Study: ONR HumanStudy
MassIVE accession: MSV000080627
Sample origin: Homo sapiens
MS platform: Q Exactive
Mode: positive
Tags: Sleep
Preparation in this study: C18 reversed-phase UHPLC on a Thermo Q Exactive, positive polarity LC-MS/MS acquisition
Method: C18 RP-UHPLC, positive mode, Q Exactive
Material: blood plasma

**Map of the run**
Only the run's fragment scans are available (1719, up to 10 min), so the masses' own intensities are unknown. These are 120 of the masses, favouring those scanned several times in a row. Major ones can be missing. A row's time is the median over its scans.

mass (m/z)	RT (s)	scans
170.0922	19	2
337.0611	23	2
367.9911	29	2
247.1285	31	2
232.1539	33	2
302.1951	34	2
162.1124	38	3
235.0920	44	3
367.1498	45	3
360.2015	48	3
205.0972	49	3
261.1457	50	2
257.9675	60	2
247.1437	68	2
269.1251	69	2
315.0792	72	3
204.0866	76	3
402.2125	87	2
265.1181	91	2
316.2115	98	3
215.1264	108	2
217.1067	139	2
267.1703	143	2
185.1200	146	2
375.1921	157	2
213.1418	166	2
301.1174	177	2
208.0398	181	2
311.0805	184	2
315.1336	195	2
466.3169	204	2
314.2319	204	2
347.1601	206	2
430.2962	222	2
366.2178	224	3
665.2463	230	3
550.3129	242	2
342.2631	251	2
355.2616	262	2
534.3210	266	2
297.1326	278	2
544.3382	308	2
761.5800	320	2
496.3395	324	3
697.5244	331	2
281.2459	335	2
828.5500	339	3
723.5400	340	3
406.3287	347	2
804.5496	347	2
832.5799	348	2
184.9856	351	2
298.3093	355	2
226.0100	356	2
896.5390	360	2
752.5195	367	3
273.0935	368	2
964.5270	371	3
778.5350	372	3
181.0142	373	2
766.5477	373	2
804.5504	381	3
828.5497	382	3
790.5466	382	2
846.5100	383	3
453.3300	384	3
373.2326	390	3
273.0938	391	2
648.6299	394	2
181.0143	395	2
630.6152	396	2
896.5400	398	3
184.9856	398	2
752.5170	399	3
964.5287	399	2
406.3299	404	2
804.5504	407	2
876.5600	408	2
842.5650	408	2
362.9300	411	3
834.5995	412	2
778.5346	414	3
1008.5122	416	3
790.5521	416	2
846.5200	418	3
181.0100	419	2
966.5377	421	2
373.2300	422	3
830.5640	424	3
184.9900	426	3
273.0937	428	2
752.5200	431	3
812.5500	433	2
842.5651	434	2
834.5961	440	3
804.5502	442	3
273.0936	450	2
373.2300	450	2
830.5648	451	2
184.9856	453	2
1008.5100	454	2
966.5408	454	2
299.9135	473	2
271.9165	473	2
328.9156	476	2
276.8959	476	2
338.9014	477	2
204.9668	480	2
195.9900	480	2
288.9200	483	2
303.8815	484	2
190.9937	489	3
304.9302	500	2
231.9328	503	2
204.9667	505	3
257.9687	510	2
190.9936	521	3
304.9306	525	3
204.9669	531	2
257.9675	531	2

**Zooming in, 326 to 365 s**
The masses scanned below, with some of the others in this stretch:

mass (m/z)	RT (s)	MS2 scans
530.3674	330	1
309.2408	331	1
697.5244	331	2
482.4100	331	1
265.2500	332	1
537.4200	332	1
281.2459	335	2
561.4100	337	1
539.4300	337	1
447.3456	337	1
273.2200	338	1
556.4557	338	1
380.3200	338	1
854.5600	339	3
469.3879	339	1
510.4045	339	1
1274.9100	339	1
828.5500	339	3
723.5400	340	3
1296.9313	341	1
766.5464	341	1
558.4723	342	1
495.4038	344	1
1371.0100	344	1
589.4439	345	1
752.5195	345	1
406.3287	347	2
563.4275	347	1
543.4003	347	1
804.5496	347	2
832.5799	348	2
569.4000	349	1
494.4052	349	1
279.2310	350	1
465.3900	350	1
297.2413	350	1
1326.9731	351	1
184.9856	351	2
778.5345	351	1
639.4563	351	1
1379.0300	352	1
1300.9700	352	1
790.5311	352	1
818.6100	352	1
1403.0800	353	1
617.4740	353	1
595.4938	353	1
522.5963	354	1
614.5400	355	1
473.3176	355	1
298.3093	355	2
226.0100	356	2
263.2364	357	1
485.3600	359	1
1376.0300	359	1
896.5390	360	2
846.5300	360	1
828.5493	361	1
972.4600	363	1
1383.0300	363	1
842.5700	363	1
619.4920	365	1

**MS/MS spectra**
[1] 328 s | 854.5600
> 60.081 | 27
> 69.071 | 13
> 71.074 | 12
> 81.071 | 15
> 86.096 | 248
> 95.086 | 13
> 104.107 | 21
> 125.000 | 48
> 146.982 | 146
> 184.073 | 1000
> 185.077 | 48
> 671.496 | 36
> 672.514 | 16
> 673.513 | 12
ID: Best ion formula, uncertain: C48H82NNaO8P+. This ion alone may not settle the call.
Fragment ions: 86.096 = C5H12N+; 146.982 = C2H5NaO4P+

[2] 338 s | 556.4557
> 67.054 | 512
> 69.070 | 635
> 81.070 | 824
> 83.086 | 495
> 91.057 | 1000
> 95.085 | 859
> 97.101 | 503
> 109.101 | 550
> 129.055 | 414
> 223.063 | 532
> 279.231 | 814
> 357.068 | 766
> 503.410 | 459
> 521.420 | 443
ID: Best ion formula, uncertain: C32H62NO6+. This scan alone may not settle the call.
Fragment ions: 67.054 = C5H7+; 69.070 = C5H9+; 81.070 = C6H9+; 83.086 = C6H11+; 95.085 = C7H11+; 97.101 = C7H13+; 109.101 = C8H13+; 129.055 = C6H9O3+; 279.231 = C18H31O2+; 503.410 = C32H55O4+ (2 H2O + NH3 lost); 521.420 = C32H57O5+ (H2O + NH3 lost)

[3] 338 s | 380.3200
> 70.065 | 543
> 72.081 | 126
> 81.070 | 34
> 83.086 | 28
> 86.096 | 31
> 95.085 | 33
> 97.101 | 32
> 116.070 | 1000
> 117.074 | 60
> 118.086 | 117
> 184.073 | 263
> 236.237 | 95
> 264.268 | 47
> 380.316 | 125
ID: By mass alone: 118.086 C5H12NO2+, 116.070 C5H10NO2+, 72.081 C4H10N+, 70.065 C4H8N+. Possible markers: 70.065 (proline immonium).

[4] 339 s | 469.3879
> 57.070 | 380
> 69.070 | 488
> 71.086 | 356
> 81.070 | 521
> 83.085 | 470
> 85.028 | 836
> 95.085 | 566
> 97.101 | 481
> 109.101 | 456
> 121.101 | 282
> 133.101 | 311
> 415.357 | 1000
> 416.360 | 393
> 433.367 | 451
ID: Neutral losses: 2 H2O to 433.367, 3 H2O to 415.357. Ranked ion formulas (unconfirmed): C28H53O5+ 0.63. Top candidate: [M+H]+ of C28H52O5. Assuming C28H53O5+: fragment formulas: 433.367 C28H49O3+, 415.357 C28H47O2+, 133.101 C10H13+, 121.101 C9H13+, 109.101 C8H13+, 97.101 C7H13+, 95.085 C7H11+, 85.028 C4H5O2+, 83.085 C6H11+, 81.070 C6H9+, 71.086 C5H11+, 69.070 C5H9+, 57.070 C4H9+.

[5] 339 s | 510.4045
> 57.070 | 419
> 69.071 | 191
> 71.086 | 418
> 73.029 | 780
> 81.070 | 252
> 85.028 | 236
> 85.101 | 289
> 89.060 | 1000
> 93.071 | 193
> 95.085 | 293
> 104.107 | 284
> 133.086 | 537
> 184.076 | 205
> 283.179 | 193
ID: By mass alone: 104.107 C5H14NO+, 95.085 C7H11+, 93.071 C7H9+, 89.060 C4H9O2+, 85.101 C6H13+, 85.028 C4H5O2+, 81.070 C6H9+, 73.029 C3H5O2+, 71.086 C5H11+, 69.071 C5H9+, 57.070 C4H9+. Possible markers: 104.107 (choline), 89.060 (polyethylene glycol unit).

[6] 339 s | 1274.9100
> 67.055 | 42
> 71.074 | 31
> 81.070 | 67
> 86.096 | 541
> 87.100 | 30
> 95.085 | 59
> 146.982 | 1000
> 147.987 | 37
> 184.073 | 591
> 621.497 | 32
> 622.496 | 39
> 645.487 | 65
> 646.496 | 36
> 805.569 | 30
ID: By mass alone: 95.085 C7H11+, 86.096 C5H12N+, 81.070 C6H9+.

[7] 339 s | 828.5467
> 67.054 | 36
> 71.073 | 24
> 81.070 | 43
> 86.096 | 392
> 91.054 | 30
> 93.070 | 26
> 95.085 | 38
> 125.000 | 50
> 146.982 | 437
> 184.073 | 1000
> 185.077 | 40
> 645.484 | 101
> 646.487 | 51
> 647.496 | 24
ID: Best ion formula, uncertain: C46H80NNaO8P+.
Fragment ions: 81.070 = C6H9+; 86.096 = C5H12N+; 146.982 = C2H5NaO4P+

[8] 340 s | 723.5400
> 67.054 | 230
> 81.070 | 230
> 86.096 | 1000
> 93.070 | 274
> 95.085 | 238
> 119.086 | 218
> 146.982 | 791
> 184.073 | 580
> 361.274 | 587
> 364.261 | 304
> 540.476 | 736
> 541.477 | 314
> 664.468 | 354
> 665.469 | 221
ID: Probably SM 34:2;O2, C39H77N2O6P, as [M+Na]+.
Fragment ions: 67.054 = C5H7+; 81.070 = C6H9+; 86.096 = C5H12N+; 93.070 = C7H9+; 95.085 = C7H11+; 119.086 = C9H11+; 146.982 = C2H5NaO4P+; 664.468 = C36H68NNaO6P+ (C3H9N lost)

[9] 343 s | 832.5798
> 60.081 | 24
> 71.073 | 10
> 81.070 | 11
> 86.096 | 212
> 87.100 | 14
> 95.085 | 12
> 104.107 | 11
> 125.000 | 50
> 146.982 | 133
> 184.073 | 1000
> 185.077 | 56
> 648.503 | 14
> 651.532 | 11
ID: Lipid PC 40:7 (C48H82NO8P, [M+H]+); chains and positions are not fixed.
Fragment ions: 86.096 = C5H12N+; 125.000 = C2H6O4P+; 184.073 = C5H15NO4P+

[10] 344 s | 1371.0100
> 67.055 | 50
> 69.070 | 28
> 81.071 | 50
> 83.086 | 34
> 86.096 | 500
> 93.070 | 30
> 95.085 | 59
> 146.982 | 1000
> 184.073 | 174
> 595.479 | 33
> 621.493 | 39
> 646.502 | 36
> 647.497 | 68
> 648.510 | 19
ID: By mass alone: 95.085 C7H11+, 86.096 C5H12N+, 67.055 C5H7+.

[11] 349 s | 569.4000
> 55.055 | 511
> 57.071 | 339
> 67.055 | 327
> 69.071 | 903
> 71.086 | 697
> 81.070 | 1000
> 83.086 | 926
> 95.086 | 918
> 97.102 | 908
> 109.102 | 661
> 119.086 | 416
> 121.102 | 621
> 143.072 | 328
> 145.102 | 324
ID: By mass alone: 145.102 C11H13+, 119.086 C9H11+, 109.102 C8H13+, 97.102 C7H13+, 95.086 C7H11+, 83.086 C6H11+, 81.070 C6H9+, 71.086 C5H11+, 69.071 C5H9+, 67.055 C5H7+, 57.071 C4H9+, 55.055 C4H7+.

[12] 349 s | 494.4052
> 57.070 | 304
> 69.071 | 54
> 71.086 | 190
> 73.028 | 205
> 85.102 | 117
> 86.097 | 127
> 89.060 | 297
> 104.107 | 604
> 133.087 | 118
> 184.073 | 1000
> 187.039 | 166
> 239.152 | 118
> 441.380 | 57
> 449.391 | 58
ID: By mass alone: 104.107 C5H14NO+, 89.060 C4H9O2+, 86.097 C5H12N+, 85.102 C6H13+, 73.028 C3H5O2+, 71.086 C5H11+, 69.071 C5H9+, 57.070 C4H9+. Possible markers: 104.107 (choline), 89.060 (polyethylene glycol unit).

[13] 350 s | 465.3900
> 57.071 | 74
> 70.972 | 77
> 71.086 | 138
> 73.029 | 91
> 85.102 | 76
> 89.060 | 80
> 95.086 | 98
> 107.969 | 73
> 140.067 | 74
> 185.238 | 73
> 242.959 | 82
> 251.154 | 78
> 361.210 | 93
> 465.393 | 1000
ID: The ion is C27H54NaO4+. This ion alone may not settle the call.

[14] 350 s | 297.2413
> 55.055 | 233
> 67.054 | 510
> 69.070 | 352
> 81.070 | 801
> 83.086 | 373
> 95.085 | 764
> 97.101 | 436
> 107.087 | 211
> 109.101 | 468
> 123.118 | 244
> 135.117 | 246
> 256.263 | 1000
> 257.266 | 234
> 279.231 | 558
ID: The ion is C18H33O3+.
Fragment ions: 55.055 = C4H7+; 67.054 = C5H7+; 69.070 = C5H9+; 81.070 = C6H9+; 83.086 = C6H11+; 95.085 = C7H11+; 97.101 = C7H13+; 109.101 = C8H13+; 135.117 = C10H15+; 279.231 = C18H31O2+ (H2O lost)

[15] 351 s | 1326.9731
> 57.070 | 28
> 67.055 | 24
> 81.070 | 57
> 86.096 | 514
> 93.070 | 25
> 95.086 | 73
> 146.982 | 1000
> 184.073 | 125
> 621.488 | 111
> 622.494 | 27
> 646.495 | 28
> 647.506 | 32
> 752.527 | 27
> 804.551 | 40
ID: By mass alone: 95.086 C7H11+, 86.096 C5H12N+, 81.070 C6H9+.

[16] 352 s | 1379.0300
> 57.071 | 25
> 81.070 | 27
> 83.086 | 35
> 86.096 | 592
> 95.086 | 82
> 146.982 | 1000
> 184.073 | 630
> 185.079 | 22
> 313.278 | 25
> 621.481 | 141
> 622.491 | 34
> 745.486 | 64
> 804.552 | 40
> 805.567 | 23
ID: By mass alone: 95.086 C7H11+, 86.096 C5H12N+.

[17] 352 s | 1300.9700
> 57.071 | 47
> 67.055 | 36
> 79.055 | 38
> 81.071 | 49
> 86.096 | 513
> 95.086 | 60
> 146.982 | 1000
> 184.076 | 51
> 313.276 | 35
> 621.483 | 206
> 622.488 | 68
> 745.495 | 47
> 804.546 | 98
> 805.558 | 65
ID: By mass alone: 95.086 C7H11+, 86.096 C5H12N+.

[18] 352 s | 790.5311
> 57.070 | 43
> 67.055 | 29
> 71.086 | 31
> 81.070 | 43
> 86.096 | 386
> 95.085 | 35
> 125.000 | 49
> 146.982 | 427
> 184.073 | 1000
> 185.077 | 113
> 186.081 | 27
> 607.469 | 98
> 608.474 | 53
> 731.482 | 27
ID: Best ion formula, uncertain: C45H77NO8P+.
Fragment ions: 57.070 = C4H9+; 81.070 = C6H9+; 86.096 = C5H12N+; 125.000 = C2H6O4P+; 184.073 = C5H15NO4P+

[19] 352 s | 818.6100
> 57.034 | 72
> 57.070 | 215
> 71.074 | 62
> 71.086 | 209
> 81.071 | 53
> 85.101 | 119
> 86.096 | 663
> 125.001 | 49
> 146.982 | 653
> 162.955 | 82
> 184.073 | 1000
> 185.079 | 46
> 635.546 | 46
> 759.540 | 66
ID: By mass alone: 86.096 C5H12N+, 85.101 C6H13+, 81.071 C6H9+, 71.086 C5H11+, 57.070 C4H9+, 57.034 C3H5O+.

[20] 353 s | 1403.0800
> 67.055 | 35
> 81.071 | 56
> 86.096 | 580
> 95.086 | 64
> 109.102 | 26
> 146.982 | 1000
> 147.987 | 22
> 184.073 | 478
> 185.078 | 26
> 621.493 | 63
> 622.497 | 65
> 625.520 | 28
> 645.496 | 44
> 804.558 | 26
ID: By mass alone: 95.086 C7H11+, 86.096 C5H12N+, 81.071 C6H9+.

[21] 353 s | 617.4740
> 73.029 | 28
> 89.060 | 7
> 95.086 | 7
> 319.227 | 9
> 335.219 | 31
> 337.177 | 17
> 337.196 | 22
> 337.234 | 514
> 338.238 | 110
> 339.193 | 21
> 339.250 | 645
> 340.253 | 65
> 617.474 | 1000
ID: Best ion formula, uncertain: C36H66NaO6+.
Fragment ions: 73.029 = C3H5O2+; 335.219 = C18H32NaO4+; 337.234 = C18H34NaO4+; 339.250 = C18H36NaO4+; 617.474 = C36H66NaO6+ (precursor)

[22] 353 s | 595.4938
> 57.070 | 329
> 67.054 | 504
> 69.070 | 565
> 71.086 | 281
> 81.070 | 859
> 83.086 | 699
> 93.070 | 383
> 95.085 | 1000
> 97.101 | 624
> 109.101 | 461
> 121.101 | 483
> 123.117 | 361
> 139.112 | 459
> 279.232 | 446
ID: Ion C36H67O6+, likely [M+H]+ of C36H66O6; structure open. This scan alone may not settle the call.
Fragment ions: 57.070 = C4H9+; 67.054 = C5H7+; 69.070 = C5H9+; 71.086 = C5H11+; 81.070 = C6H9+; 83.086 = C6H11+; 93.070 = C7H9+; 95.085 = C7H11+; 97.101 = C7H13+; 109.101 = C8H13+; 121.101 = C9H13+; 123.117 = C9H15+; 139.112 = C9H15O+; 279.232 = C18H31O2+

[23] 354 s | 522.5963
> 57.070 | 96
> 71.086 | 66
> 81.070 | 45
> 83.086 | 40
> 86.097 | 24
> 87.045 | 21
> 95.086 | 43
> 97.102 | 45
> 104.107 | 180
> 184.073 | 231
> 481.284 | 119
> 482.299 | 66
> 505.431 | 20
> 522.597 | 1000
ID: By mass alone: 104.107 C5H14NO+, 97.102 C7H13+, 95.086 C7H11+, 87.045 C4H7O2+, 86.097 C5H12N+, 83.086 C6H11+, 81.070 C6H9+, 71.086 C5H11+, 57.070 C4H9+. Possible markers: 104.107 (choline).

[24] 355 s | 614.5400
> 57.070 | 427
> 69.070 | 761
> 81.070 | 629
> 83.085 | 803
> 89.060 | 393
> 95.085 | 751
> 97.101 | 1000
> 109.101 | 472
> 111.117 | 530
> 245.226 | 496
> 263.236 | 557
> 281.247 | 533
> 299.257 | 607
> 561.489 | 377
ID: Best ion formula, uncertain: C36H72NO6+.
Fragment ions: 57.070 = C4H9+; 69.070 = C5H9+; 81.070 = C6H9+; 83.085 = C6H11+; 95.085 = C7H11+; 97.101 = C7H13+; 109.101 = C8H13+; 111.117 = C8H15+; 245.226 = C18H29+; 263.236 = C18H31O+; 281.247 = C18H33O2+; 299.257 = C18H35O3+; 561.489 = C36H65O4+ (2 H2O + NH3 lost)

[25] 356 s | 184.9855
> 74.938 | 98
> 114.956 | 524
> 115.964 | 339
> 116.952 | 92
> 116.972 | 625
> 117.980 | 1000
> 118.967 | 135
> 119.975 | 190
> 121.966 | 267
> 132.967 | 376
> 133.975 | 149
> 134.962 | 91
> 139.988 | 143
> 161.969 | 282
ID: Reads as inorganic or metal-containing ion.

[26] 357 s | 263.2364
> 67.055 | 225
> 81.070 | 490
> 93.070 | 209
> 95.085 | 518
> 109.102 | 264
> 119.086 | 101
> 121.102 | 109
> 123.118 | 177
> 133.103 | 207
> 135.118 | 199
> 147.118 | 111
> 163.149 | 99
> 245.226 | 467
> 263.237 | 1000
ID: The ion is C18H31O+. Class: Fatty Acyls.
Fragment ions: 67.055 = C5H7+; 81.070 = C6H9+; 93.070 = C7H9+; 95.085 = C7H11+; 109.102 = C8H13+; 119.086 = C9H11+; 163.149 = C12H19+; 245.226 = C18H29+ (H2O lost); 263.237 = C18H31O+ (precursor)

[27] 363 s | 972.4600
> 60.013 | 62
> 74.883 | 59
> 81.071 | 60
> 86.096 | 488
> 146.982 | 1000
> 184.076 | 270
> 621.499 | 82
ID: By mass alone: 86.096 C5H12N+, 81.071 C6H9+.

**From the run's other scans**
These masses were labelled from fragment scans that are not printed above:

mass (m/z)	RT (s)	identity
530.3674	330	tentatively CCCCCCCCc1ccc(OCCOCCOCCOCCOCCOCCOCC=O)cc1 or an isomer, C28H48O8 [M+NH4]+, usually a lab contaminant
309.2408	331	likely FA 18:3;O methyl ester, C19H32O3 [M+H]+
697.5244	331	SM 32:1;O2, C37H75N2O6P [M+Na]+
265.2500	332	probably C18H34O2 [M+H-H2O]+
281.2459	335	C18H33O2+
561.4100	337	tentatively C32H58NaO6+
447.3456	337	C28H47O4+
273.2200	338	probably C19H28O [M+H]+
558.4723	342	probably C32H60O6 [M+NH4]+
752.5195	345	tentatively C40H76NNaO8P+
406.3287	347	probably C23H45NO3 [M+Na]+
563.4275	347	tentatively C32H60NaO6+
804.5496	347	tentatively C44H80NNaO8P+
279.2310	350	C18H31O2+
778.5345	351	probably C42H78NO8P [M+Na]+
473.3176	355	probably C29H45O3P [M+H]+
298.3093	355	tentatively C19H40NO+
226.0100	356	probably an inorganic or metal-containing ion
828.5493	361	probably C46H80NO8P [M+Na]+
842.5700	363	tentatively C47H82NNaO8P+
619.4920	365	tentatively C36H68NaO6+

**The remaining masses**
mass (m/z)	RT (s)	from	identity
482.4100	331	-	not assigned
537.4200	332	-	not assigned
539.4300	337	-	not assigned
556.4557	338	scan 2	tentatively C32H62NO6+
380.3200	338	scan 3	not assigned
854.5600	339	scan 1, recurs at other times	tentatively C48H82NNaO8P+ (perhaps background, or a peak's tail)
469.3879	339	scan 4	not assigned
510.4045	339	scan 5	not assigned
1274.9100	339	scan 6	not assigned
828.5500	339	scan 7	tentatively C46H80NNaO8P+
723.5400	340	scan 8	likely SM 34:2;O2, C39H77N2O6P [M+Na]+
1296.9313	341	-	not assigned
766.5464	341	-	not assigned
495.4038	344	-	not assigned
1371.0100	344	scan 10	not assigned
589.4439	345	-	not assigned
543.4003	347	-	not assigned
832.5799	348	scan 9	PC 40:7, C48H82NO8P [M+H]+
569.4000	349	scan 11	not assigned
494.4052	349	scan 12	not assigned
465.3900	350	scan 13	probably C27H54NaO4+
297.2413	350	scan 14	C18H33O3+
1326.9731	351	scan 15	not assigned
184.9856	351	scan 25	probably an inorganic or metal-containing ion
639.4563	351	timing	probably [M+2Na-H]+ of the molecule that gives 595.4938 (C36H66O6)
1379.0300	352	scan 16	not assigned
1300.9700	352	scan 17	not assigned
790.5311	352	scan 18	tentatively C45H77NO8P+
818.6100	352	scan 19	not assigned
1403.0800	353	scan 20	not assigned
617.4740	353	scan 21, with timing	probably [M+Na]+ of the molecule that gives 595.4938 (C36H66O6)
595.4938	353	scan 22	probably C36H66O6 [M+H]+
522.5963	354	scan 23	not assigned
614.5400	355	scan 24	tentatively C36H72NO6+
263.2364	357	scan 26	C18H31O+
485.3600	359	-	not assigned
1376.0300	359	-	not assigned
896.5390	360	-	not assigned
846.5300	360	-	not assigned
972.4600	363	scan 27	not assigned
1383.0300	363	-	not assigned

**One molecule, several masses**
- At 353 s, 3 masses probably come from one molecule, C36H66O6: 595.4938 [M+H]+, 617.4740 [M+Na]+ and 639.4563 [M+2Na-H]+.